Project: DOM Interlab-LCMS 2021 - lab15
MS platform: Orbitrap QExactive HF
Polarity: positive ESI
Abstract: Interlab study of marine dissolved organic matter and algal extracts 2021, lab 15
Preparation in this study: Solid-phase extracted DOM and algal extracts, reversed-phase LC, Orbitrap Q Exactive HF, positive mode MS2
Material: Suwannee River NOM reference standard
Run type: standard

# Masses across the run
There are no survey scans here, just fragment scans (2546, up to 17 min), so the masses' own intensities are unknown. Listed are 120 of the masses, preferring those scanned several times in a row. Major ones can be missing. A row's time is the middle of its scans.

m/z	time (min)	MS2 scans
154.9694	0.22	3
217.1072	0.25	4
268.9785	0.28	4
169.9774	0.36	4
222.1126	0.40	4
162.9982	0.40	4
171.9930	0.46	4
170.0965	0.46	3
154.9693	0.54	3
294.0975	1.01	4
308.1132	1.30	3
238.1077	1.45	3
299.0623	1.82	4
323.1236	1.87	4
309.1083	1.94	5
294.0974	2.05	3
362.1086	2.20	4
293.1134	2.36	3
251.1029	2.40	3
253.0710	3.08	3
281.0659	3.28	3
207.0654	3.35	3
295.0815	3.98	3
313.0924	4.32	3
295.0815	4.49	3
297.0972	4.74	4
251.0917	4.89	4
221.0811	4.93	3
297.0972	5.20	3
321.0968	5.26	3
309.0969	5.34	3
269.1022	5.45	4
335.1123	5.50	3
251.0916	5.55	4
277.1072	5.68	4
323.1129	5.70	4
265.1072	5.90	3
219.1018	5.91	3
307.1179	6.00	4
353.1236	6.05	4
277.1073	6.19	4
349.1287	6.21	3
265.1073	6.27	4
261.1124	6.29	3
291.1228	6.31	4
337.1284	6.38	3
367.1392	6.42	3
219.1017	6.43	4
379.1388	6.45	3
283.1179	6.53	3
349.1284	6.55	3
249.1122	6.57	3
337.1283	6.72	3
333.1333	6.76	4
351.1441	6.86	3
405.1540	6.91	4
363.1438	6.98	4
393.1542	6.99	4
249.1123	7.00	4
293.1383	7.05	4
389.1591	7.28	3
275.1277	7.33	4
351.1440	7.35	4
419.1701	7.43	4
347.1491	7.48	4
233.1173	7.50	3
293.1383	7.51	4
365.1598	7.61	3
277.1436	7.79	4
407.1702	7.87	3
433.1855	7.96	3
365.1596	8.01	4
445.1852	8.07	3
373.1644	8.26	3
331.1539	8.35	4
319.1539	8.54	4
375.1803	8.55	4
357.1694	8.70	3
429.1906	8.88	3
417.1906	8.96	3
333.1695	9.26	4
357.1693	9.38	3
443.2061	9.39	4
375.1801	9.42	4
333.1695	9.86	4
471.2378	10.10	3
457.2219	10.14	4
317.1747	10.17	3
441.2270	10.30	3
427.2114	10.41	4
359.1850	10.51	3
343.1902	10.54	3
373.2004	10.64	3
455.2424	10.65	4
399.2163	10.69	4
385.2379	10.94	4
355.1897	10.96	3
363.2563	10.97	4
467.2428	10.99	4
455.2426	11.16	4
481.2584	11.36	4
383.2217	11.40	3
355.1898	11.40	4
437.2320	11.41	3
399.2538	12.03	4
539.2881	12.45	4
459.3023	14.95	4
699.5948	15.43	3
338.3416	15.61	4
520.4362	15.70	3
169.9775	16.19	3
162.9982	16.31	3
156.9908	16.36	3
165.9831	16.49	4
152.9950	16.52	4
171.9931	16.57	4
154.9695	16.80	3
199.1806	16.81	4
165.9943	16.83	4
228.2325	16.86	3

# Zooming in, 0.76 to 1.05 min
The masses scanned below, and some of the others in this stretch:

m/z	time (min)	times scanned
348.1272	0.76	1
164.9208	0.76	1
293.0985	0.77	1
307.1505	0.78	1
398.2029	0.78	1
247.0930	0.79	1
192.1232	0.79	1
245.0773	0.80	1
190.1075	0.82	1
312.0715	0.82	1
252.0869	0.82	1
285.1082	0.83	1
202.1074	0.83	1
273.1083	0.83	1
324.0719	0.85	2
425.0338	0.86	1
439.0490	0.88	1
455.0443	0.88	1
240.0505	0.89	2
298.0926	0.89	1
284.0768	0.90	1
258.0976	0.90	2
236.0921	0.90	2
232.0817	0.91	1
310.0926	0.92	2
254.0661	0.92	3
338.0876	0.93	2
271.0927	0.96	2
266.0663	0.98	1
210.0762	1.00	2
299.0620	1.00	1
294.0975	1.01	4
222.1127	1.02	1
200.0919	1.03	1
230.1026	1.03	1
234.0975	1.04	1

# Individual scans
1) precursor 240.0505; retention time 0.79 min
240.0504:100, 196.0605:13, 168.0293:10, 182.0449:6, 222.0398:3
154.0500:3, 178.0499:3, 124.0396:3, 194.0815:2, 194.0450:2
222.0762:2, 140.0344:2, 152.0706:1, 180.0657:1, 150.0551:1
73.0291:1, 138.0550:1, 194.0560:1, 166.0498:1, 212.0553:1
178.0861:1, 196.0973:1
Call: Composition C10H10NO6+; not identified further.
Peak formulas, by exact mass:
m/z 73.0291 C3H5O2+
m/z 124.0396 C6H6NO2+
m/z 138.0550 C7H8NO2+
m/z 140.0344 C6H6NO3+
m/z 150.0551 C8H8NO2+ (C2H2O4 lost)
m/z 152.0706 C8H10NO2+ (C2O4 lost)
m/z 154.0500 C7H8NO3+ (C3H2O3 lost)
m/z 166.0498 C8H8NO3+ (C2H2O3 lost)
m/z 168.0293 C7H6NO4+ (C3H4O2 lost)
m/z 178.0499 C9H8NO3+ (CH2O3 lost)
m/z 182.0449 C8H8NO4+ (C2H2O2 lost)
m/z 194.0450 C9H8NO4+ (CH2O2 lost)
m/z 196.0605 C9H10NO4+ (CO2 lost)
m/z 212.0553 C9H10NO5+ (CO lost)
m/z 222.0398 C10H8NO5+ (H2O lost)
m/z 240.0504 C10H10NO6+ (precursor)

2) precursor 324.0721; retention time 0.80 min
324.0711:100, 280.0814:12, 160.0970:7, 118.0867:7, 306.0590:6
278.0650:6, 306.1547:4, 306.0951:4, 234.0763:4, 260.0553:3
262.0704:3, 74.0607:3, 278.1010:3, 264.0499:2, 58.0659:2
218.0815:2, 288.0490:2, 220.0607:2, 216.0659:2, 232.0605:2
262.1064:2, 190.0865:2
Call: Ion formula probably C14H14NO8+.

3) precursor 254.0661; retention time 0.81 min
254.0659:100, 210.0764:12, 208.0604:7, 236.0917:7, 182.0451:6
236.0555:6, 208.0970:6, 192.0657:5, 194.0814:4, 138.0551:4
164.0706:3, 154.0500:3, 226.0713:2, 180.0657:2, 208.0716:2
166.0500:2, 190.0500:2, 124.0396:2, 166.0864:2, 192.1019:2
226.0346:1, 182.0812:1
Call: Composition C11H12NO6+; not identified further.
Peak formulas, by exact mass:
m/z 124.0396 C6H6NO2+
m/z 138.0551 C7H8NO2+
m/z 154.0500 C7H8NO3+
m/z 164.0706 C9H10NO2+ (C2H2O4 lost)
m/z 166.0500 C8H8NO3+ (C3H4O3 lost)
m/z 166.0864 C9H12NO2+ (C2O4 lost)
m/z 180.0657 C9H10NO3+ (C2H2O3 lost)
m/z 182.0451 C8H8NO4+ (C3H4O2 lost)
m/z 182.0812 C9H12NO3+ (C2O3 lost)
m/z 190.0500 C10H8NO3+ (CH2O2 + H2O lost)
m/z 192.0657 C10H10NO3+ (CH2O3 lost)
m/z 208.0604 C10H10NO4+ (CH2O2 lost)
m/z 210.0764 C10H12NO4+ (CO2 lost)
m/z 226.0713 C10H12NO5+ (CO lost)
m/z 236.0555 C11H10NO5+ (H2O lost)
m/z 254.0659 C11H12NO6+ (precursor)

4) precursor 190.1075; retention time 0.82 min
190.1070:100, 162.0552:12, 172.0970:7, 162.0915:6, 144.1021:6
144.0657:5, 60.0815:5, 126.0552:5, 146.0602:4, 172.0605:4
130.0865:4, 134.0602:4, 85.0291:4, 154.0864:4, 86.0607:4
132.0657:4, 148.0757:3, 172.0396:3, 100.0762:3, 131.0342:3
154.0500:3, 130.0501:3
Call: Composition C8H16NO4+; not identified further.
Peak formulas, by exact mass:
m/z 60.0815 C3H10N+
m/z 85.0291 C4H5O2+
m/z 86.0607 C4H8NO+
m/z 100.0762 C5H10NO+ (C3H6O3 lost)
m/z 126.0552 C6H8NO2+
m/z 130.0501 C5H8NO3+ (C3H8O lost)
m/z 130.0865 C6H12NO2+ (C2H4O2 lost)
m/z 131.0342 C5H7O4+ (C3H9N lost)
m/z 132.0657 C5H10NO3+ (C3H6O lost)
m/z 144.0657 C6H10NO3+ (C2H6O lost)
m/z 144.1021 C7H14NO2+ (CH2O2 lost)
m/z 154.0864 C8H12NO2+ (2 H2O lost)
m/z 172.0970 C8H14NO3+ (H2O lost)
m/z 190.1070 C8H16NO4+ (precursor)

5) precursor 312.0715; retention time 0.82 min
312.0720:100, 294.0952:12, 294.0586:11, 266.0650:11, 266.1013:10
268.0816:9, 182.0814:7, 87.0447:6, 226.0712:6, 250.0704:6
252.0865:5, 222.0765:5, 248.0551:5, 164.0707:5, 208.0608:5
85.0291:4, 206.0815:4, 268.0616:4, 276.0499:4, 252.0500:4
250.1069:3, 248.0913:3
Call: Ion formula probably C13H14NO8+.

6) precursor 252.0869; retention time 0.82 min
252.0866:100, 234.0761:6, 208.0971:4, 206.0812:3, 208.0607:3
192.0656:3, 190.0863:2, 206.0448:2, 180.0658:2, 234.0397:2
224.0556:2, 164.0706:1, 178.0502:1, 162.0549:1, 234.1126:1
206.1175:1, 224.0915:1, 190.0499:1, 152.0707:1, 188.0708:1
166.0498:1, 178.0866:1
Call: Composition C12H14NO5+; not identified further.
Peak formulas, by exact mass:
m/z 152.0707 C8H10NO2+
m/z 162.0549 C9H8NO2+ (C3H6O3 lost)
m/z 164.0706 C9H10NO2+ (C3H4O3 lost)
m/z 166.0498 C8H8NO3+ (C4H6O2 lost)
m/z 178.0502 C9H8NO3+ (C3H6O2 lost)
m/z 178.0866 C10H12NO2+ (C2H2O3 lost)
m/z 180.0658 C9H10NO3+ (C3H4O2 lost)
m/z 188.0708 C11H10NO2+ (CH2O2 + H2O lost)
m/z 190.0499 C10H8NO3+ (C2H6O2 lost)
m/z 190.0863 C11H12NO2+ (CH2O3 lost)
m/z 192.0656 C10H10NO3+ (C2H4O2 lost)
m/z 206.0448 C10H8NO4+ (C2H6O lost)
m/z 206.0812 C11H12NO3+ (CH2O2 lost)
m/z 208.0607 C10H10NO4+ (C2H4O lost)
m/z 208.0971 C11H14NO3+ (CO2 lost)
m/z 224.0556 C10H10NO5+ (C2H4 lost)
m/z 234.0761 C12H12NO4+ (H2O lost)
m/z 252.0866 C12H14NO5+ (precursor)

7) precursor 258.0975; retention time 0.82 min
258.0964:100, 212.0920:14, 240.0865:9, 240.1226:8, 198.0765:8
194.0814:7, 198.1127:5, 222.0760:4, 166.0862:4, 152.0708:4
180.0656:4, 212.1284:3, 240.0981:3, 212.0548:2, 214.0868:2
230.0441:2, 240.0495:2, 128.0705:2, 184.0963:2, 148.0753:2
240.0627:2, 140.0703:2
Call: Mass differences fit CH2O2 to 212.0920, C2H4O2 to 198.0765, CH2O2 + H2O to 194.0814.

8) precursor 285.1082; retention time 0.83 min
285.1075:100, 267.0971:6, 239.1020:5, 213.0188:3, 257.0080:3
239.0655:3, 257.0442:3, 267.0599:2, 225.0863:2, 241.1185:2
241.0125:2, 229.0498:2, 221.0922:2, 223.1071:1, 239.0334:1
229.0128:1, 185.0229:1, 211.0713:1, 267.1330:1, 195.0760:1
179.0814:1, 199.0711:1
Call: Mass differences fit CO2 to 241.1185, CH2O2 + H2O to 221.0922.

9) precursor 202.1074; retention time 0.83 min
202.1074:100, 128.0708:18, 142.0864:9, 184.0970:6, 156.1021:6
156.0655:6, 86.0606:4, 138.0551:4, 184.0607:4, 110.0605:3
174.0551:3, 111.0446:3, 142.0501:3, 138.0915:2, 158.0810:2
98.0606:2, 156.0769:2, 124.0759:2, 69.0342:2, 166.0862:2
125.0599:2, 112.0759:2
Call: Composition C9H16NO4+; not identified further.
Peak formulas, by exact mass:
m/z 69.0342 C4H5O+
m/z 86.0606 C4H8NO+
m/z 98.0606 C5H8NO+
m/z 110.0605 C6H8NO+ (C3H8O3 lost)
m/z 111.0446 C6H7O2+ (C3H9NO2 lost)
m/z 112.0759 C6H10NO+ (C3H6O3 lost)
m/z 124.0759 C7H10NO+ (C2H6O3 lost)
m/z 125.0599 C7H9O2+ (C2H7NO2 lost)
m/z 128.0708 C6H10NO2+ (C3H6O2 lost)
m/z 138.0551 C7H8NO2+
m/z 138.0915 C8H12NO+ (CH2O2 + H2O lost)
m/z 142.0501 C6H8NO3+ (C3H8O lost)
m/z 142.0864 C7H12NO2+ (C2H4O2 lost)
m/z 156.0655 C7H10NO3+ (C2H6O lost)
m/z 156.1021 C8H14NO2+ (CH2O2 lost)
m/z 158.0810 C7H12NO3+ (C2H4O lost)
m/z 166.0862 C9H12NO2+ (2 H2O lost)
m/z 184.0970 C9H14NO3+ (H2O lost)
m/z 202.1074 C9H16NO4+ (precursor)

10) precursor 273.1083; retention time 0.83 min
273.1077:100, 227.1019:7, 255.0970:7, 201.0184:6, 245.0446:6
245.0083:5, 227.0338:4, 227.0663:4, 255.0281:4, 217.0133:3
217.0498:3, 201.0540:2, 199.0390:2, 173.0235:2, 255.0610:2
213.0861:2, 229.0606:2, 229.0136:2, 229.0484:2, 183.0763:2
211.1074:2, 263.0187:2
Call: Ion formula probably C11H17N2O6+. Another ion of the same compound would help confirm this.

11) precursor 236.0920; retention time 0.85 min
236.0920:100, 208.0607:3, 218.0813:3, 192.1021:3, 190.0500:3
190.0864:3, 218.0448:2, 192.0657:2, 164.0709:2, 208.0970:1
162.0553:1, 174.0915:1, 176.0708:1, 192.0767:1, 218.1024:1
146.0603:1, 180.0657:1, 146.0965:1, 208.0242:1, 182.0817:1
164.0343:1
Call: Composition C12H14NO4+; not identified further.
Peak formulas, by exact mass:
m/z 146.0603 C9H8NO+ (C3H6O3 lost)
m/z 146.0965 C10H12N+ (C2H2O4 lost)
m/z 162.0553 C9H8NO2+ (C3H6O2 lost)
m/z 164.0343 C8H6NO3+ (C4H8O lost)
m/z 164.0709 C9H10NO2+ (C3H4O2 lost)
m/z 174.0915 C11H12NO+ (CH2O3 lost)
m/z 176.0708 C10H10NO2+ (C2H4O2 lost)
m/z 180.0657 C9H10NO3+ (C3H4O lost)
m/z 182.0817 C9H12NO3+ (C3H2O lost)
m/z 190.0500 C10H8NO3+ (C2H6O lost)
m/z 190.0864 C11H12NO2+ (CH2O2 lost)
m/z 192.0657 C10H10NO3+ (C2H4O lost)
m/z 192.1021 C11H14NO2+ (CO2 lost)
m/z 208.0607 C10H10NO4+ (C2H4 lost)
m/z 208.0970 C11H14NO3+ (CO lost)
m/z 218.0813 C12H12NO3+ (H2O lost)
m/z 236.0920 C12H14NO4+ (precursor)

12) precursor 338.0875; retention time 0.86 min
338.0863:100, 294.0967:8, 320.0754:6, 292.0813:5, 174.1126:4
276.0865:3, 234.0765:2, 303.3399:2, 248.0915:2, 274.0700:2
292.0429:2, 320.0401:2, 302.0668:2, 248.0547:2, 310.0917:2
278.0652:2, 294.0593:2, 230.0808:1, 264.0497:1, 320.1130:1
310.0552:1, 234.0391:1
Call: Mass differences fit 2 H2O to 302.0668.

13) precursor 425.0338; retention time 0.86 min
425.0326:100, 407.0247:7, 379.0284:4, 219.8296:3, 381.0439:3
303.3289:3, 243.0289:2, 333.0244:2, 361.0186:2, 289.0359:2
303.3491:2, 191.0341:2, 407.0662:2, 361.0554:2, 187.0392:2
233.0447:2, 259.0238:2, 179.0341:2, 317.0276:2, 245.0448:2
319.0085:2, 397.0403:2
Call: Mass differences fit H2O to 407.0247, CO to 397.0403, CH2O2 + H2O to 361.0186.

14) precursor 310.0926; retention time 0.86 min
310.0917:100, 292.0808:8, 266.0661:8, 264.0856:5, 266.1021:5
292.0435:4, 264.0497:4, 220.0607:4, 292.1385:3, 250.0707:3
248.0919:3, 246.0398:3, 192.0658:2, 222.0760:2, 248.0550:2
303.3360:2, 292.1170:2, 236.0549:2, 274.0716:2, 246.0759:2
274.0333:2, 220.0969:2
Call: Ion formula probably C14H16NO7+.

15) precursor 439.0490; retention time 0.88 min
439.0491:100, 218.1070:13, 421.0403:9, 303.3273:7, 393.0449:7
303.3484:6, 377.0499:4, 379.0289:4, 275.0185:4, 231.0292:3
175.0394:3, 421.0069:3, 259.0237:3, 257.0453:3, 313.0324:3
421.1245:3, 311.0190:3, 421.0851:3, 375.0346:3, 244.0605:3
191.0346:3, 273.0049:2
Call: Mass differences fit H2O to 421.0403, CH2O2 to 393.0449, C2H4O2 to 379.0289, CH2O2 + H2O to 375.0346.

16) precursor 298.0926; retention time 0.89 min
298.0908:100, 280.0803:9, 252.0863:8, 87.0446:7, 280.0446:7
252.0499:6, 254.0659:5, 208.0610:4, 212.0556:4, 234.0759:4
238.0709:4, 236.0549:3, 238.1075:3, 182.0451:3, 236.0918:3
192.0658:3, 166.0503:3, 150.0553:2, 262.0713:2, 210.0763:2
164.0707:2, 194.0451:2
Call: Mass differences fit C5H8O4 to 166.0503. Fragments with one fitting formula: 87.0446 C4H7O2+.

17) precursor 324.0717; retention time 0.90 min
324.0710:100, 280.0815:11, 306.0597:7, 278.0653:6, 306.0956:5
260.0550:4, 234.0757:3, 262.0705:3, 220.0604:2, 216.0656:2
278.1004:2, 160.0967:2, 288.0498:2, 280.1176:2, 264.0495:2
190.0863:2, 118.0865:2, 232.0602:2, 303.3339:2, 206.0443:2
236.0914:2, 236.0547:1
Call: Ion formula probably C14H14NO8+.

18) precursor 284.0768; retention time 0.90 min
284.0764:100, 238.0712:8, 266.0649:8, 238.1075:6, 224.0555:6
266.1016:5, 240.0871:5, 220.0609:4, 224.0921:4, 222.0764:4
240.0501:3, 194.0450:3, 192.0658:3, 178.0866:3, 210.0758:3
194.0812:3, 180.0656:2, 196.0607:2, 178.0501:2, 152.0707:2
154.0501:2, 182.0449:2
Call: C12H14NO7+; most likely C12H13NO7 as [M+H]+. No structure assigned.
Peak formulas, by exact mass:
m/z 152.0707 C8H10NO2+
m/z 154.0501 C7H8NO3+
m/z 178.0501 C9H8NO3+
m/z 178.0866 C10H12NO2+
m/z 180.0656 C9H10NO3+
m/z 182.0449 C8H8NO4+
m/z 192.0658 C10H10NO3+ (C2H4O4 lost)
m/z 194.0450 C9H8NO4+ (C3H6O3 lost)
m/z 194.0812 C10H12NO3+ (C2H2O4 lost)
m/z 196.0607 C9H10NO4+ (C3H4O3 lost)
m/z 220.0609 C11H10NO4+ (CH2O2 + H2O lost)
m/z 222.0764 C11H12NO4+ (CH2O3 lost)
m/z 224.0555 C10H10NO5+ (C2H4O2 lost)
m/z 238.0712 C11H12NO5+ (CH2O2 lost)
m/z 240.0871 C11H14NO5+ (CO2 lost)
m/z 284.0764 C12H14NO7+ (precursor)
Ranked candidates for C12H13NO7 [M+H]+:
0.20 O=C(O)CCC(Nc1cc(C(=O)O)ccc1O)C(=O)O
0.09 O=C(O)CCC(Nc1c(O)cccc1C(=O)O)C(=O)O
0.71 other

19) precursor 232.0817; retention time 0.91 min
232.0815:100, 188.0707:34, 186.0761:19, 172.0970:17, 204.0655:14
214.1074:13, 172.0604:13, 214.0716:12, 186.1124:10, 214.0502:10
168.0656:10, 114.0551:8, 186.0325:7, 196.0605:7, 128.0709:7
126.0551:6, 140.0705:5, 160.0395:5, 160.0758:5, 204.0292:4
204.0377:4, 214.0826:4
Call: Ion formula probably C9H14NO6+.
Peak formulas, by exact mass:
m/z 114.0551 C5H8NO2+
m/z 126.0551 C6H8NO2+
m/z 128.0709 C6H10NO2+
m/z 140.0705 C7H10NO2+ (C2H4O4 lost)
m/z 160.0395 C9H6NO2+
m/z 168.0656 C8H10NO3+ (CH2O2 + H2O lost)
m/z 172.0604 C7H10NO4+ (C2H4O2 lost)
m/z 186.0761 C8H12NO4+ (CH2O2 lost)
m/z 196.0605 C9H10NO4+ (2 H2O lost)
m/z 214.0716 C9H12NO5+ (H2O lost)
m/z 232.0815 C9H14NO6+ (precursor)

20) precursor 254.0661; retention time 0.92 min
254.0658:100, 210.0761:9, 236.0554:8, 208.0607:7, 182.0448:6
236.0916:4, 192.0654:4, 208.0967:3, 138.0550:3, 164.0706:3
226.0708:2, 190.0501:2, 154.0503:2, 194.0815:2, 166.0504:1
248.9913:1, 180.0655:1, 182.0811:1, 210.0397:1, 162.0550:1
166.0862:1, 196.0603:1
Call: Composition C11H12NO6+; not identified further.
Peak formulas, by exact mass:
m/z 138.0550 C7H8NO2+
m/z 154.0503 C7H8NO3+
m/z 162.0550 C9H8NO2+ (C2H4O4 lost)
m/z 164.0706 C9H10NO2+ (C2H2O4 lost)
m/z 166.0504 C8H8NO3+ (C3H4O3 lost)
m/z 166.0862 C9H12NO2+ (C2O4 lost)
m/z 180.0655 C9H10NO3+ (C2H2O3 lost)
m/z 182.0448 C8H8NO4+ (C3H4O2 lost)
m/z 182.0811 C9H12NO3+ (C2O3 lost)
m/z 190.0501 C10H8NO3+ (CH2O2 + H2O lost)
m/z 192.0654 C10H10NO3+ (CH2O3 lost)
m/z 196.0603 C9H10NO4+ (C2H2O2 lost)
m/z 208.0607 C10H10NO4+ (CH2O2 lost)
m/z 210.0397 C9H8NO5+ (C2H4O lost)
m/z 210.0761 C10H12NO4+ (CO2 lost)
m/z 236.0554 C11H10NO5+ (H2O lost)
m/z 254.0658 C11H12NO6+ (precursor)

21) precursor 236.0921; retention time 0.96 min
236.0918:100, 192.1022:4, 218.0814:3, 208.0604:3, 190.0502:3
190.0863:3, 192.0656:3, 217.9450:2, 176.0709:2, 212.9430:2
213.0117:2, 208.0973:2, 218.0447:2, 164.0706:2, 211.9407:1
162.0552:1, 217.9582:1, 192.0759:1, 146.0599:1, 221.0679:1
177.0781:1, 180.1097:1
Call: Composition C12H14NO4+; not identified further.
Peak formulas, by exact mass:
m/z 146.0599 C9H8NO+ (C3H6O3 lost)
m/z 162.0552 C9H8NO2+ (C3H6O2 lost)
m/z 164.0706 C9H10NO2+ (C3H4O2 lost)
m/z 176.0709 C10H10NO2+ (C2H4O2 lost)
m/z 190.0502 C10H8NO3+ (C2H6O lost)
m/z 190.0863 C11H12NO2+ (CH2O2 lost)
m/z 192.0656 C10H10NO3+ (C2H4O lost)
m/z 192.1022 C11H14NO2+ (CO2 lost)
m/z 208.0604 C10H10NO4+ (C2H4 lost)
m/z 208.0973 C11H14NO3+ (CO lost)
m/z 218.0814 C12H12NO3+ (H2O lost)
m/z 236.0918 C12H14NO4+ (precursor)

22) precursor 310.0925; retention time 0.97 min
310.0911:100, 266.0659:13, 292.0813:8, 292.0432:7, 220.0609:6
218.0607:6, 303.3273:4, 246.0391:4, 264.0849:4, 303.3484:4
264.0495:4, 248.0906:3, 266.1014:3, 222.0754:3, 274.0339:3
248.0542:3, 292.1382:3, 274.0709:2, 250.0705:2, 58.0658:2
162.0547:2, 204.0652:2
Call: Fragments with one fitting formula: 58.0658 C3H8N+.

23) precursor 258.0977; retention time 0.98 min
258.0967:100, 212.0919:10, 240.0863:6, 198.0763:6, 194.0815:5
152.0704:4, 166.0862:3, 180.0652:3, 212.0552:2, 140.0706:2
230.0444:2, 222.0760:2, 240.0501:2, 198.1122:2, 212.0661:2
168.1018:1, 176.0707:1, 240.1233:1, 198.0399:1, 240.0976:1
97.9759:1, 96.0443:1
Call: Mass differences fit C2H4O2 to 198.0763, CH2O2 + H2O to 194.0815, C6H10O5 to 96.0443.

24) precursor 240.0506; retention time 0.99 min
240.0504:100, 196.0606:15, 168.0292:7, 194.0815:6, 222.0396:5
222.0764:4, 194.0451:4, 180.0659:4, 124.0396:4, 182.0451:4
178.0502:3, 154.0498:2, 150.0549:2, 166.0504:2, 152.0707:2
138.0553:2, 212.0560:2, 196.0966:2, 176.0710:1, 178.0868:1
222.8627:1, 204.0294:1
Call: Composition C10H10NO6+; not identified further.
Peak formulas, by exact mass:
m/z 124.0396 C6H6NO2+
m/z 138.0553 C7H8NO2+
m/z 150.0549 C8H8NO2+ (C2H2O4 lost)
m/z 152.0707 C8H10NO2+ (C2O4 lost)
m/z 154.0498 C7H8NO3+ (C3H2O3 lost)
m/z 166.0504 C8H8NO3+ (C2H2O3 lost)
m/z 168.0292 C7H6NO4+ (C3H4O2 lost)
m/z 178.0502 C9H8NO3+ (CH2O3 lost)
m/z 182.0451 C8H8NO4+ (C2H2O2 lost)
m/z 194.0451 C9H8NO4+ (CH2O2 lost)
m/z 196.0606 C9H10NO4+ (CO2 lost)
m/z 204.0294 C10H6NO4+ (2 H2O lost)
m/z 212.0560 C9H10NO5+ (CO lost)
m/z 240.0504 C10H10NO6+ (precursor)

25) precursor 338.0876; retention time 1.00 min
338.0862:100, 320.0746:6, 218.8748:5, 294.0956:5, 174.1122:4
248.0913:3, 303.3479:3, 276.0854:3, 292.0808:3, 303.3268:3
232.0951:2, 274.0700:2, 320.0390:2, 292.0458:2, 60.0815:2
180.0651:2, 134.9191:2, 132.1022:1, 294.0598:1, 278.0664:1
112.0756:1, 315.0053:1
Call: Mass differences fit C2H6O to 292.0458. Fragments with one fitting formula: 132.1022 C6H14NO2+, 60.0815 C3H10N+.

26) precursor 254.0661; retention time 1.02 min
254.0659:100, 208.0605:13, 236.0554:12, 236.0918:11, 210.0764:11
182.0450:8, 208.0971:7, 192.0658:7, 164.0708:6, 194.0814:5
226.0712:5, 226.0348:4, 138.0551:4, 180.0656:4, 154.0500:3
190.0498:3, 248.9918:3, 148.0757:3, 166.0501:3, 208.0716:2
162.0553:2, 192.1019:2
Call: Composition C11H12NO6+; not identified further.
Peak formulas, by exact mass:
m/z 138.0551 C7H8NO2+
m/z 148.0757 C9H10NO+
m/z 154.0500 C7H8NO3+
m/z 162.0553 C9H8NO2+ (C2H4O4 lost)
m/z 164.0708 C9H10NO2+ (C2H2O4 lost)
m/z 166.0501 C8H8NO3+ (C3H4O3 lost)
m/z 180.0656 C9H10NO3+ (C2H2O3 lost)
m/z 182.0450 C8H8NO4+ (C3H4O2 lost)
m/z 190.0498 C10H8NO3+ (CH2O2 + H2O lost)
m/z 192.0658 C10H10NO3+ (CH2O3 lost)
m/z 208.0605 C10H10NO4+ (CH2O2 lost)
m/z 210.0764 C10H12NO4+ (CO2 lost)
m/z 226.0348 C9H8NO6+ (C2H4 lost)
m/z 226.0712 C10H12NO5+ (CO lost)
m/z 236.0554 C11H10NO5+ (H2O lost)
m/z 254.0659 C11H12NO6+ (precursor)

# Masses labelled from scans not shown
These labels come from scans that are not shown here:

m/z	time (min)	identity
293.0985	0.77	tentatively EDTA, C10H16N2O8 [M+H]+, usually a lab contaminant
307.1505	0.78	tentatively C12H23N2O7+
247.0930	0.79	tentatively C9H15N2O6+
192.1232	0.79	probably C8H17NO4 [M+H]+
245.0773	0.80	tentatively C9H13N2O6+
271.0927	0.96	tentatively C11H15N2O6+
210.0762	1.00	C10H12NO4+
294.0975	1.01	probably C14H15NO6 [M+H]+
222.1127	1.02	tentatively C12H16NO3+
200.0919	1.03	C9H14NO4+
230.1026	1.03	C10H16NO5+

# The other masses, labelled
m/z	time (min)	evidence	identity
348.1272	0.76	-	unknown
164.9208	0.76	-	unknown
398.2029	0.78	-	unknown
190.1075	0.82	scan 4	C8H16NO4+
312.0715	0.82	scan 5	tentatively C13H14NO8+
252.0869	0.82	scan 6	C12H14NO5+
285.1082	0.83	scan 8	unknown
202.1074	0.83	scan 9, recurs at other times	C9H16NO4+ (perhaps background, or a peak's tail)
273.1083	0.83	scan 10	tentatively C11H17N2O6+
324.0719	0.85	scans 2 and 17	tentatively C14H14NO8+
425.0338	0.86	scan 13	unknown
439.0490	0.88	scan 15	unknown
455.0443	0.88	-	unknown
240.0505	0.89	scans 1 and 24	C10H10NO6+
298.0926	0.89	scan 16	unknown
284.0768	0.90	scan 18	probably C12H13NO7 [M+H]+
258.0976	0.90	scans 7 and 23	unknown
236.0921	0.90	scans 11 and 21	C12H14NO4+
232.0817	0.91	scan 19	tentatively C9H14NO6+
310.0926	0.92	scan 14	tentatively C14H16NO7+
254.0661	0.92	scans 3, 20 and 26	C11H12NO6+
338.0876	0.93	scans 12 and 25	unknown
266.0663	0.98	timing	probably [M+H-H2O]+ of the molecule that gives 284.0768 (C12H13NO7)
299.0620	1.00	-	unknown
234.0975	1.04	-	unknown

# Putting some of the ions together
- At 0.90 min, 2 masses probably come from one molecule, C12H13NO7: 284.0768 [M+H]+ and 266.0663 [M+H-H2O]+.